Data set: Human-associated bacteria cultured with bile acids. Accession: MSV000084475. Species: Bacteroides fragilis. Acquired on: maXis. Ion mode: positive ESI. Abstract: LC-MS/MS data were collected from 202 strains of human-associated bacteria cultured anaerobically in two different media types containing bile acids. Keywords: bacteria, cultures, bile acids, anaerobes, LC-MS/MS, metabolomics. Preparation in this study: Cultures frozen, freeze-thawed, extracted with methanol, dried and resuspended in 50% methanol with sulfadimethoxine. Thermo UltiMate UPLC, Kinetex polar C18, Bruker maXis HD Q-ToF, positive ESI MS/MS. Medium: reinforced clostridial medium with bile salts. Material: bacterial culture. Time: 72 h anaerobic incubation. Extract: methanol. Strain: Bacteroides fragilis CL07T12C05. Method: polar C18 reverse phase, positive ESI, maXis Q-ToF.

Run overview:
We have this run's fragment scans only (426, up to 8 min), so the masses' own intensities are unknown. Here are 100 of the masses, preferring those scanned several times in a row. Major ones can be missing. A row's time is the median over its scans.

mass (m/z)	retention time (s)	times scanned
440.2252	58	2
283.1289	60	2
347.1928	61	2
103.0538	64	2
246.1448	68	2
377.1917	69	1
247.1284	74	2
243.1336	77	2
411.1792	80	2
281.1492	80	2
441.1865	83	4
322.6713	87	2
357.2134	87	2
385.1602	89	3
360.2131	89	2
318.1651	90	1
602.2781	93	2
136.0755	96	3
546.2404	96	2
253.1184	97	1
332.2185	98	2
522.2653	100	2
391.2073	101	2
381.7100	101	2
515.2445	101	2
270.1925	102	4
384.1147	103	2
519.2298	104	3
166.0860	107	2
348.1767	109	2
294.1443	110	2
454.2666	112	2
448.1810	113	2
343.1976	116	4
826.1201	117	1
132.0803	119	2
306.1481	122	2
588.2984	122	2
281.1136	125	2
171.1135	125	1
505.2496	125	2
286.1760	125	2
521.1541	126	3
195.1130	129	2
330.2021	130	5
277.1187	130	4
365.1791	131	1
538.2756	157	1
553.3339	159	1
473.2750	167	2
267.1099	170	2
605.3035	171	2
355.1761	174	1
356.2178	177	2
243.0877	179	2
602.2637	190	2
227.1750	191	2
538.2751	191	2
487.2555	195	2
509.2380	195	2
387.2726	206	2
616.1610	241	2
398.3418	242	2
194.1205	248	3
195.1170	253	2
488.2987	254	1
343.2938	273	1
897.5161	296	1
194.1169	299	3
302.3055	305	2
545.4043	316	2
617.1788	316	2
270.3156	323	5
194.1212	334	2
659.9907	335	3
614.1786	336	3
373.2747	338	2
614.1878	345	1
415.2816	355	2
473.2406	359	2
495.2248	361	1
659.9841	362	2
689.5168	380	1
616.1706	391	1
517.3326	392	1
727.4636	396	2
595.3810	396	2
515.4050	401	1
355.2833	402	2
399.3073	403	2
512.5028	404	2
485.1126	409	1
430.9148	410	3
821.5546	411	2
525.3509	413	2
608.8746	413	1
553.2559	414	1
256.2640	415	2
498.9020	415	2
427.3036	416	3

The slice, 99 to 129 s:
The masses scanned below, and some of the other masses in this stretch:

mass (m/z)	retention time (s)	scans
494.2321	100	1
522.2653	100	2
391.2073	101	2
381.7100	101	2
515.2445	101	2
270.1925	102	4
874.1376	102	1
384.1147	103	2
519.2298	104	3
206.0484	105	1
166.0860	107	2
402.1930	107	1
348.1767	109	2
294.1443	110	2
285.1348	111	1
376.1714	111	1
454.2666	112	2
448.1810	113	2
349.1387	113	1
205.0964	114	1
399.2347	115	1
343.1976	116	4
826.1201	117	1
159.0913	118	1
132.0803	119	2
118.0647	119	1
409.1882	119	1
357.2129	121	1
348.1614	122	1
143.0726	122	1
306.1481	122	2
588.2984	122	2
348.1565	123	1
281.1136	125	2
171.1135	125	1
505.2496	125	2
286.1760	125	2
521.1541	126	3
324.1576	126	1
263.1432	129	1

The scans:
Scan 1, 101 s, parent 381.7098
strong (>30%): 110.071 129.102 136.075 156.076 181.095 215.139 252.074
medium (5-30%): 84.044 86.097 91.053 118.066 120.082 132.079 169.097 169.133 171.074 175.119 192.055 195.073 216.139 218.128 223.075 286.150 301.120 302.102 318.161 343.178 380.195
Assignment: Small ions: 156.076 C6H10N3O2+, 86.097 C5H12N+, 84.044 C4H6NO+. Often a marker: 86.097 (leucine or isoleucine immonium); isomers are possible.

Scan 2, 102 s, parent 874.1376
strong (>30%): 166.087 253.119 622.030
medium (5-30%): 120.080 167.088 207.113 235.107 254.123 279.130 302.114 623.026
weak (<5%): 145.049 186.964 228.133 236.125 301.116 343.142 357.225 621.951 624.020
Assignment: Small ions: 166.087 C9H12NO2+, 120.080 C8H10N+.

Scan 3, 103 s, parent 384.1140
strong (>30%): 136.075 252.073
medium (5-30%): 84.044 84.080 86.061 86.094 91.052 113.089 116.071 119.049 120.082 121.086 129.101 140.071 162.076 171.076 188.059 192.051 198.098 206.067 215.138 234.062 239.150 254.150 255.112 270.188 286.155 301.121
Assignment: [M+H]+ of C14H17N5O8, probably S-N6-succinyladenosine, O=C(O)CC(Nc1ncnc2c1ncn2C1OC(CO)C(O)C1O)C(=O)O. (p = 0.76).
Peak formulas, by exact mass:
  84.044 C4H6NO+
  84.080 C5H10N+
  116.071 C5H10NO2+
  119.049 C8H7O+
  129.101 C6H13N2O+
  136.075 C8H10NO+
  140.071 C7H10NO2+
  171.076 C7H11N2O3+
  192.051 C7H6N5O2+
  206.067 C8H8N5O2+
  234.062 C9H8N5O3+
Chance of each structure for C14H17N5O8 [M+H]+:
  S-N6-succinyladenosine, O=C(O)CC(Nc1ncnc2c1ncn2C1OC(CO)C(O)C1O)C(=O)O (0.76)
  none of these (0.24)

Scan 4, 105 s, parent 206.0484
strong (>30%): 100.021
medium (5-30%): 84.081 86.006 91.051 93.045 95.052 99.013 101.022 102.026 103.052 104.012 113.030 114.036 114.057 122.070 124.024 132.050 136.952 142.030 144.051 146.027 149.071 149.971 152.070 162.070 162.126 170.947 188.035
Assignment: C7H12NO4S+; most likely C7H11NO4S as [M+H]+. No structure assigned. (p = 0.84).
Peak formulas, by exact mass:
  84.081 C5H10N+
  86.006 C3H4NS+
  100.021 C4H6NS+
  146.027 C5H8NO2S+ (loss of C2H4O2)
Chance of each structure for C7H11NO4S [M+H]+:
  Dacisteine, CC(=O)NC(CSC(C)=O)C(=O)O (0.07)
  dimethyl 1,3-thiazolidine-2,4-dicarboxylate, COC(=O)C1CSC(C(=O)OC)N1 (0.03)
  none of these (0.90)

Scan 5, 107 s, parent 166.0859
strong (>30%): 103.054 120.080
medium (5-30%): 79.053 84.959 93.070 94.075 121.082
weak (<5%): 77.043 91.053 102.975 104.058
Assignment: [M+H]+ of C9H11NO2, probably Phenylalanine, NC(Cc1ccccc1)C(=O)O. (p = 0.85). Class: Carboxylic acids and derivatives. This scan alone may not settle the call.
Peak formulas, by exact mass:
  93.070 C7H9+ (loss of C2H3NO2)
  103.054 C8H7+ (loss of CH5NO2)
  120.080 C8H10N+ phenylalanine immonium
Chance of each structure for C9H11NO2 [M+H]+:
  Phenylalanine, NC(Cc1ccccc1)C(=O)O (0.85)
  none of these (0.15)

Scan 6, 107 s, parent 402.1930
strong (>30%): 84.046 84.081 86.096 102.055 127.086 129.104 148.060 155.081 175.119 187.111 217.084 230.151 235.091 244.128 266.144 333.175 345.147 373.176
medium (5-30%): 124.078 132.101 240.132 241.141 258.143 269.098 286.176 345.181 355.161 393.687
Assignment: Small ions: 102.055 C4H8NO2+, 86.096 C5H12N+, 84.081 C5H10N+. Often a marker: 86.096 (leucine or isoleucine immonium), 84.081 (lysine or pipecolate immonium); isomers are possible.

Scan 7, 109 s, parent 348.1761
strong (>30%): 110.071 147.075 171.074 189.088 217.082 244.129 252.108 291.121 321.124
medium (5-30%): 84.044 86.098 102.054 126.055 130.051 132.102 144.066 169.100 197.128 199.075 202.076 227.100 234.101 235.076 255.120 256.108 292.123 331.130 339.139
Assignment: Tentative composition C14H26N3O7+. This scan alone may not settle the call. (p = 0.76).
Peak formulas, by exact mass:
  84.044 C4H6NO+
  102.054 C4H8NO2+
  110.071 C5H8N3+
  126.055 C6H8NO2+
  132.102 C6H14NO2+
  169.100 C13H13+
  189.088 C10H11N3O+•
  197.128 C10H17N2O2+
  199.075 C13H11O2+
  217.082 C8H13N2O5+
  244.129 C10H18N3O4+
  252.108 C9H18NO7+ (loss of C5H8N2)
  255.120 C11H17N3O4+•

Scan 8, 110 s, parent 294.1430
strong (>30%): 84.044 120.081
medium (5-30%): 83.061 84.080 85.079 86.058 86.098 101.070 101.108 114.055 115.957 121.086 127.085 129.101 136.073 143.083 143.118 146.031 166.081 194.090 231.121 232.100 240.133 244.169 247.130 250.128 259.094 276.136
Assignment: C14H20N3O4+; most likely C14H19N3O4 as [M+H]+. No structure assigned. This scan alone may not settle the call. (p = 0.80).
Peak formulas, by exact mass:
  84.044 C4H6NO+
  84.080 C5H10N+
  101.070 C4H9N2O+
  101.108 C5H13N2+
  114.055 C5H8NO2+
  120.081 C8H10N+
  127.085 C6H11N2O+
  129.101 C6H13N2O+
  143.118 C7H15N2O+
  166.081 C4H12N3O4+
  240.133 C11H18N3O3+ (loss of C3H2O)
  247.130 C13H17N3O2+•
Chance of each structure for C14H19N3O4 [M+H]+:
  Gln-Phe, NC(=O)CCC(N)C(=O)NC(Cc1ccccc1)C(=O)O (0.19)
  NC(=O)C(Cc1ccccc1)NC(=O)CCC(N)C(=O)O (0.03)
  none of these (0.78)

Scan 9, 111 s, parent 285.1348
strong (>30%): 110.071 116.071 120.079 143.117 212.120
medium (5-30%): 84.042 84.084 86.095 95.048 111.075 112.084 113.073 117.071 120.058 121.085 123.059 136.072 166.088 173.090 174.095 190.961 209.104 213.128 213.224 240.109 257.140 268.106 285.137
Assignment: C15H17N4O2+; most likely C15H16N4O2 as [M+H]+. No structure assigned. This scan alone may not settle the call. (p = 0.73).
Peak formulas, by exact mass:
  86.095 C5H12N+
  95.048 C6H7O+
  110.071 C5H8N3+
  116.071 C5H10NO2+
  120.079 C8H10N+
  257.140 C14H17N4O+ (loss of CO)
  268.106 C15H14N3O2+ (loss of NH3)
Chance of each structure for C15H16N4O2 [M+H]+:
  CYCLO(-HIS-PHE), O=C1NC(Cc2cnc[nH]2)C(=O)NC1Cc1ccccc1 (0.16)
  none of these (0.84)

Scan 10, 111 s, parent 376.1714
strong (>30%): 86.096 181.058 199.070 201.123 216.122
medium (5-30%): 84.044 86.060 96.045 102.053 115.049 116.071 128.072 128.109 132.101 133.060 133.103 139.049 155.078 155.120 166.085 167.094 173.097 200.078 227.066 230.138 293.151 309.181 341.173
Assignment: Tentative composition C15H26N3O8+. (p = 0.64).
Peak formulas, by exact mass:
  84.044 C4H6NO+
  86.060 C4H8NO+
  86.096 C5H12N+
  115.049 C4H7N2O2+
  132.101 C6H14NO2+
  133.060 C4H9N2O3+
  139.049 C6H7N2O2+
  199.070 C8H11N2O4+
  200.078 C8H12N2O4+•
  201.123 C9H17N2O3+
  216.122 C10H18NO4+
  227.066 C9H11N2O5+
  230.138 C11H20NO4+
Chance of each structure for C15H25N3O8 [M+H]+:
  Glu-Asp-Leu, CC(C)CC(NC(=O)C(CC(=O)O)NC(=O)C(N)CCC(=O)O)C(=O)O (0.15)
  Asp-Glu-Leu, CC(C)CC(NC(=O)C(CCC(=O)O)NC(=O)C(N)CC(=O)O)C(=O)O (0.08)
  Glu-Asp-Ile, CCC(C)C(NC(=O)C(CC(=O)O)NC(=O)C(N)CCC(=O)O)C(=O)O (0.07)
  Asp-Glu-Ile, CCC(C)C(NC(=O)C(CCC(=O)O)NC(=O)C(N)CC(=O)O)C(=O)O (0.06)
  none of these (0.64)

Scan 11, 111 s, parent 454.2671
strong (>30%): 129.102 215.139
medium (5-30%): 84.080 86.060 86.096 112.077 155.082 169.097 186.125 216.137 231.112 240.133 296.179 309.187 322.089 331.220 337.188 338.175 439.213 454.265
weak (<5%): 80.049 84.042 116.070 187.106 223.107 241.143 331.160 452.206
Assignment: C21H36N5O6+; most likely C21H35N5O6 as [M+H]+. No structure assigned. (p = 0.88). Class: Polypeptides. This scan alone may not settle the call.
Peak formulas, by exact mass:
  80.049 C5H6N+
  84.080 C5H10N+
  86.060 C4H8NO+
  86.096 C5H12N+
  116.070 C5H10NO2+
  129.102 C6H13N2O+
  169.097 C8H13N2O2+
  187.106 C8H15N2O3+
  215.139 C10H19N2O3+
  216.137 C14H18NO+
  223.107 C11H15N2O3+
  231.112 C13H15N2O2+
  240.133 C11H18N3O3+
  296.179 C11H26N3O6+
  331.160 C13H23N4O6+
  454.265 C21H36N5O6+ precursor
Chance of each structure for C21H35N5O6 [M+H]+:
  CC(C)C(NC(=O)C1CCCN1C(=O)C(CCCCN)NC(=O)C1CCC(=O)N1)C(=O)O (in silico) (0.18)
  none of these (0.82)

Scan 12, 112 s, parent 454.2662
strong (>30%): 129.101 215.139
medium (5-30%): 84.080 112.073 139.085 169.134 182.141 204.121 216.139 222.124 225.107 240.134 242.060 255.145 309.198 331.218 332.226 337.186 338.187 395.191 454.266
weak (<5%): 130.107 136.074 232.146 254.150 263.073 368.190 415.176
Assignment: C21H36N5O6+; most likely C21H35N5O6 as [M+H]+. No structure assigned. (p = 0.92). Class: Polypeptides. This scan alone may not settle the call.
Peak formulas, by exact mass:
  84.080 C5H10N+
  129.101 C6H13N2O+
  169.134 C9H17N2O+
  215.139 C10H19N2O3+
  225.107 C7H17N2O6+
  240.134 C11H18N3O3+
  255.145 C11H19N4O3+
  337.186 C16H25N4O4+
  368.190 C16H26N5O5+ (loss of C5H10O)
  395.191 C18H27N4O6+ (loss of C3H9N)
  454.266 C21H36N5O6+ precursor
Chance of each structure for C21H35N5O6 [M+H]+:
  CC(C)C(NC(=O)C1CCCN1C(=O)C(CCCCN)NC(=O)C1CCC(=O)N1)C(=O)O (in silico) (0.20)
  none of these (0.80)

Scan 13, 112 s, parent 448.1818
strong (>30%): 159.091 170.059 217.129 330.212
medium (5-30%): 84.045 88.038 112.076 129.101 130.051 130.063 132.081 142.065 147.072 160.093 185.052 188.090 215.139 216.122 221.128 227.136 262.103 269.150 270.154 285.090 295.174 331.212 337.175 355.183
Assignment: Tentative composition C20H26N5O7+. This scan alone may not settle the call. (p = 0.81).
Peak formulas, by exact mass:
  84.045 C4H6NO+
  88.038 C3H6NO2+
  112.076 C6H10NO+
  129.101 C6H13N2O+
  132.081 C9H10N+
  142.065 C10H8N+
  159.091 C10H11N2+
  170.059 C11H8NO+
  215.139 C10H19N2O3+
  217.129 C8H17N4O3+
  221.128 C12H17N2O2+
  227.136 C9H17N5O2+•
  262.103 C9H16N3O6+
  269.150 C16H19N3O+•
  285.090 C18H11N3O+•
  295.174 C14H23N4O3+
  337.175 C17H25N2O5+
Chance of each structure for C20H25N5O7 [M+H]+:
  NC(=O)CCC(NC(=O)C(CC(=O)O)NC(=O)C(N)Cc1c[nH]c2ccccc12)C(=O)O (0.15)
  NC(=O)CC(NC(=O)C(CCC(=O)O)NC(=O)C(N)Cc1c[nH]c2ccccc12)C(=O)O (0.04)
  NC(=O)CCC(NC(=O)C(Cc1c[nH]c2ccccc12)NC(=O)C(N)CC(=O)O)C(=O)O (0.04)
  none of these (0.77)

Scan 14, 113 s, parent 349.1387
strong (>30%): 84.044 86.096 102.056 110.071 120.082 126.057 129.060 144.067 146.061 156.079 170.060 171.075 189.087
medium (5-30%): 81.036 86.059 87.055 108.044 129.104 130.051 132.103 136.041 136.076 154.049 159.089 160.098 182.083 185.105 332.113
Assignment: Tentative composition C17H21N2O6+. (p = 0.56).
Peak formulas, by exact mass:
  84.044 C4H6NO+
  86.059 C4H8NO+
  86.096 C5H12N+
  87.055 C3H7N2O+
  108.044 C6H6NO+
  136.076 C8H10NO+
  144.067 C9H8N2+•
  154.049 C7H8NO3+
  160.098 C10H12N2+•
  170.060 C11H8NO+
  171.075 C7H11N2O3+
  182.083 C12H10N2+•
  189.087 C7H13N2O4+
  332.113 C17H18NO6+ (loss of NH3)
Chance of each structure for C17H20N2O6 [M+H]+:
  CC(=O)NC1C(Oc2cccc3cccnc23)OC(CO)C(O)C1O (0.32)
  none of these (0.68)

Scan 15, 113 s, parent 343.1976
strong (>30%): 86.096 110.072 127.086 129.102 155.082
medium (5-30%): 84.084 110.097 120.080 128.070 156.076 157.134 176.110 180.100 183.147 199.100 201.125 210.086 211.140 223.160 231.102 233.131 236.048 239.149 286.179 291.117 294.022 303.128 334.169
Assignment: Tentative composition C15H27N4O5+. (p = 0.53).
Peak formulas, by exact mass:
  86.096 C5H12N+
  110.072 C5H8N3+
  120.080 C8H10N+
  127.086 C6H11N2O+
  128.070 C6H10NO2+
  129.102 C6H13N2O+
  155.082 C7H11N2O2+
  156.076 C6H10N3O2+
  157.134 C8H17N2O+
  201.125 C12H15N3+•
  210.086 C9H12N3O3+
  211.140 C6H19N4O4+
  239.149 C11H19N4O2+
Chance of each structure for C15H26N4O5 [M+H]+:
  CC(C)CC(NC(=O)CNC(=O)C1CCCN1C(=O)CN)C(=O)O (0.06)
  CCC(C)C(NC(=O)C1CCCN1C(=O)CN)C(=O)NCC(=O)O (in silico) (0.05)
  none of these (0.89)

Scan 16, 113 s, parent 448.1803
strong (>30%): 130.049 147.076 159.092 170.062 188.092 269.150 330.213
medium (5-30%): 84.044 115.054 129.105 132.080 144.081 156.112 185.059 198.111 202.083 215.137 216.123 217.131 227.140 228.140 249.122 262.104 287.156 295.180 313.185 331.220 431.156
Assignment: Tentative composition C20H26N5O7+. This scan alone may not settle the call. (p = 0.72).
Peak formulas, by exact mass:
  84.044 C4H6NO+
  115.054 C9H7+
  130.049 C5H8NO3+
  132.080 C9H10N+
  144.081 C10H10N+
  147.076 C5H11N2O3+
  156.112 C7H14N3O+
  185.059 C12H9O2+
  188.092 C9H10N5+
  198.111 C10H16NO3+
  217.131 C11H15N5+•
  227.140 C14H17N3+•
  249.122 C13H17N2O3+
  269.150 C13H21N2O4+
  295.180 C19H23N2O+
  431.156 C20H23N4O7+ (loss of NH3)
Chance of each structure for C20H25N5O7 [M+H]+:
  NC(=O)CCC(NC(=O)C(CC(=O)O)NC(=O)C(N)Cc1c[nH]c2ccccc12)C(=O)O (0.14)
  NC(=O)CC(NC(=O)C(CCC(=O)O)NC(=O)C(N)Cc1c[nH]c2ccccc12)C(=O)O (0.07)
  NC(=O)CC(NC(=O)C(Cc1c[nH]c2ccccc12)NC(=O)C(N)CCC(=O)O)C(=O)O (0.03)
  none of these (0.76)

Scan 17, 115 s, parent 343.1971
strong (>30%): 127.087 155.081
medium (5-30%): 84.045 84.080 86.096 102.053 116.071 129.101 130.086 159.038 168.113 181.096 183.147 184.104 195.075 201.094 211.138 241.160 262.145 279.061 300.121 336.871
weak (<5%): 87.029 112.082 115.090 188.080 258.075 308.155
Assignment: Tentative composition C15H27N4O5+. This scan alone may not settle the call. (p = 0.75).
Peak formulas, by exact mass:
  84.080 C5H10N+
  86.096 C5H12N+
  116.071 C5H10NO2+
  127.087 C6H11N2O+
  129.101 C6H13N2O+
  130.086 C6H12NO2+
  155.081 C7H11N2O2+
  168.113 C8H14N3O+
  181.096 C9H13N2O2+
  195.075 C9H11N2O3+
  211.138 C6H19N4O4+

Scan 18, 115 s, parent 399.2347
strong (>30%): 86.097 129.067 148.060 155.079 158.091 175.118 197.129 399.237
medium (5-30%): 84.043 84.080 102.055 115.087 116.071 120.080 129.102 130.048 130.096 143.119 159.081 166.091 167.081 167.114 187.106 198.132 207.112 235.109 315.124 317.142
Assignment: Small ions: 130.096 C5H12N3O+, 129.102 C6H13N2O+, 120.080 C8H10N+, 116.071 C5H10NO2+, 102.055 C4H8NO2+, 84.080 C5H10N+. Often a marker: 120.080 (phenylalanine immonium), 84.080 (lysine or pipecolate immonium); isomers are possible.

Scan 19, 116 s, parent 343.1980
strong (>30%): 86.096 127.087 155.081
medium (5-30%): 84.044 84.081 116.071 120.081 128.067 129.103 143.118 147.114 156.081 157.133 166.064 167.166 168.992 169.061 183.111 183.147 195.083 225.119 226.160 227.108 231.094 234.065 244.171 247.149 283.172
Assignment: Tentative composition C15H27N4O5+. This scan alone may not settle the call. (p = 0.75).
Peak formulas, by exact mass:
  84.044 C4H6NO+
  84.081 C5H10N+
  86.096 C5H12N+
  116.071 C5H10NO2+
  120.081 C8H10N+
  127.087 C6H11N2O+
  143.118 C7H15N2O+
  155.081 C7H11N2O2+
  157.133 C8H17N2O+
  166.064 C12H8N+
  169.061 C7H9N2O3+
  183.111 C9H15N2O2+
  225.119 C6H17N4O5+

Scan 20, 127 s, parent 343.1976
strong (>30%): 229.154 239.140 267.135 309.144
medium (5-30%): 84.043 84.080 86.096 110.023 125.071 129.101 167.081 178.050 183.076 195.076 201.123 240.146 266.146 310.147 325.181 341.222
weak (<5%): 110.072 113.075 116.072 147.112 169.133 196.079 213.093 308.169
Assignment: C15H27N4O5+; most likely C15H26N4O5 as [M+H]+. No structure assigned.

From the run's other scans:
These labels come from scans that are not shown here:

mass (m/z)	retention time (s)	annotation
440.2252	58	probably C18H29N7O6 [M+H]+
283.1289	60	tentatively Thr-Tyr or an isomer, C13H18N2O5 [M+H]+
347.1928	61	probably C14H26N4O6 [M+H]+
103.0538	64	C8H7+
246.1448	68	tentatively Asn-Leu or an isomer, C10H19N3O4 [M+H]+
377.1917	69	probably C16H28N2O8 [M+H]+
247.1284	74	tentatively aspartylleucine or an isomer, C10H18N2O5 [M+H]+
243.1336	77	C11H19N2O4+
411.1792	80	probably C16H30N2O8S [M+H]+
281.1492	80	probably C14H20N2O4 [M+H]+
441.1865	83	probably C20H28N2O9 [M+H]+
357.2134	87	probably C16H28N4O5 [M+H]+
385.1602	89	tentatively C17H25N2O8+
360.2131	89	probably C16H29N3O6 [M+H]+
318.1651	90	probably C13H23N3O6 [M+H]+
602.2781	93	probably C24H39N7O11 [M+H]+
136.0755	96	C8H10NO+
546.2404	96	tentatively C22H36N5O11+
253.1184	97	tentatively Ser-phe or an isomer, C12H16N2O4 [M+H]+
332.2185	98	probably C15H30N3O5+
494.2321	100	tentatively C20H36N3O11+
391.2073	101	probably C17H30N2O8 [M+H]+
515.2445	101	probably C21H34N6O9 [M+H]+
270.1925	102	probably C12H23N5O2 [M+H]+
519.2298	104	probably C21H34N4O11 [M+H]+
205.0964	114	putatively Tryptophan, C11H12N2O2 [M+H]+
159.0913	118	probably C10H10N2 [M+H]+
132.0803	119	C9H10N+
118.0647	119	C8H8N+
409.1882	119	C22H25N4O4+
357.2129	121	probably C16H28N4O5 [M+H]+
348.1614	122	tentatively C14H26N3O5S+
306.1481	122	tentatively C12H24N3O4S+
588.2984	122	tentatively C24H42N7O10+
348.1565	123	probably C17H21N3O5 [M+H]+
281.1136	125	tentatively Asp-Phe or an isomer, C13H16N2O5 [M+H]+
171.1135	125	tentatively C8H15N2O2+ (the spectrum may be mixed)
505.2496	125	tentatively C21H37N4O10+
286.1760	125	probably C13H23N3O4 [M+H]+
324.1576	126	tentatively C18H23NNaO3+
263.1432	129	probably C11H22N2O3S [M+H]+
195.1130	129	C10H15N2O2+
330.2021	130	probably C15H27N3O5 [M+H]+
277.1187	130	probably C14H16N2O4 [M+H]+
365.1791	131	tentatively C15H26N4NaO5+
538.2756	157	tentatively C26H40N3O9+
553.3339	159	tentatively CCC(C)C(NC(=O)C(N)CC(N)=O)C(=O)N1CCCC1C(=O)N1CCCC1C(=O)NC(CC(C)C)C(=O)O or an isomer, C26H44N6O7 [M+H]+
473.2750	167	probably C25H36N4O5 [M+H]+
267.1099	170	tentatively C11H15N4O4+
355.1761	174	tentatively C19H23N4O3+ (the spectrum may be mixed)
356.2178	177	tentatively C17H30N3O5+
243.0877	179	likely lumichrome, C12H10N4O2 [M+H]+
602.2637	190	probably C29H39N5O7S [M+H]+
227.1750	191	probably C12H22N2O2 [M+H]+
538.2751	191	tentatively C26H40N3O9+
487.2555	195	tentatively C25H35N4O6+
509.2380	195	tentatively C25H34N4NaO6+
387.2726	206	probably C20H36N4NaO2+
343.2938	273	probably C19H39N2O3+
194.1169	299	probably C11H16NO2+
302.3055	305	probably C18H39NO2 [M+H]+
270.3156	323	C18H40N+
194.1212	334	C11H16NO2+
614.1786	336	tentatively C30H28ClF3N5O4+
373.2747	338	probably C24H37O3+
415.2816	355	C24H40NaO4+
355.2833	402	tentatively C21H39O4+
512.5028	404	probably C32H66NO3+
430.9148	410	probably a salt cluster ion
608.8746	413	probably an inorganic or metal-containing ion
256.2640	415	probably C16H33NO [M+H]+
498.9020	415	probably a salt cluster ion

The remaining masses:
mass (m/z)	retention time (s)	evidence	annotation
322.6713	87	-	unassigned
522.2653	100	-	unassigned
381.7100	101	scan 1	unassigned
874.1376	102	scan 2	unassigned
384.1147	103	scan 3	likely S-N6-succinyladenosine, C14H17N5O8 [M+H]+
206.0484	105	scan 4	probably C7H11NO4S [M+H]+
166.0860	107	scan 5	likely Phenylalanine, C9H11NO2 [M+H]+
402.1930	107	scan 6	unassigned
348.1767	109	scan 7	tentatively C14H26N3O7+
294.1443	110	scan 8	probably C14H19N3O4 [M+H]+
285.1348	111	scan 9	probably C15H16N4O2 [M+H]+
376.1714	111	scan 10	tentatively C15H26N3O8+
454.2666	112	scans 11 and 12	probably C21H35N5O6 [M+H]+
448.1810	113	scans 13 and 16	tentatively C20H26N5O7+
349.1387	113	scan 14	tentatively C17H21N2O6+
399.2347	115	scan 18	unassigned
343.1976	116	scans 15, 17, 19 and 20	probably C15H26N4O5 [M+H]+
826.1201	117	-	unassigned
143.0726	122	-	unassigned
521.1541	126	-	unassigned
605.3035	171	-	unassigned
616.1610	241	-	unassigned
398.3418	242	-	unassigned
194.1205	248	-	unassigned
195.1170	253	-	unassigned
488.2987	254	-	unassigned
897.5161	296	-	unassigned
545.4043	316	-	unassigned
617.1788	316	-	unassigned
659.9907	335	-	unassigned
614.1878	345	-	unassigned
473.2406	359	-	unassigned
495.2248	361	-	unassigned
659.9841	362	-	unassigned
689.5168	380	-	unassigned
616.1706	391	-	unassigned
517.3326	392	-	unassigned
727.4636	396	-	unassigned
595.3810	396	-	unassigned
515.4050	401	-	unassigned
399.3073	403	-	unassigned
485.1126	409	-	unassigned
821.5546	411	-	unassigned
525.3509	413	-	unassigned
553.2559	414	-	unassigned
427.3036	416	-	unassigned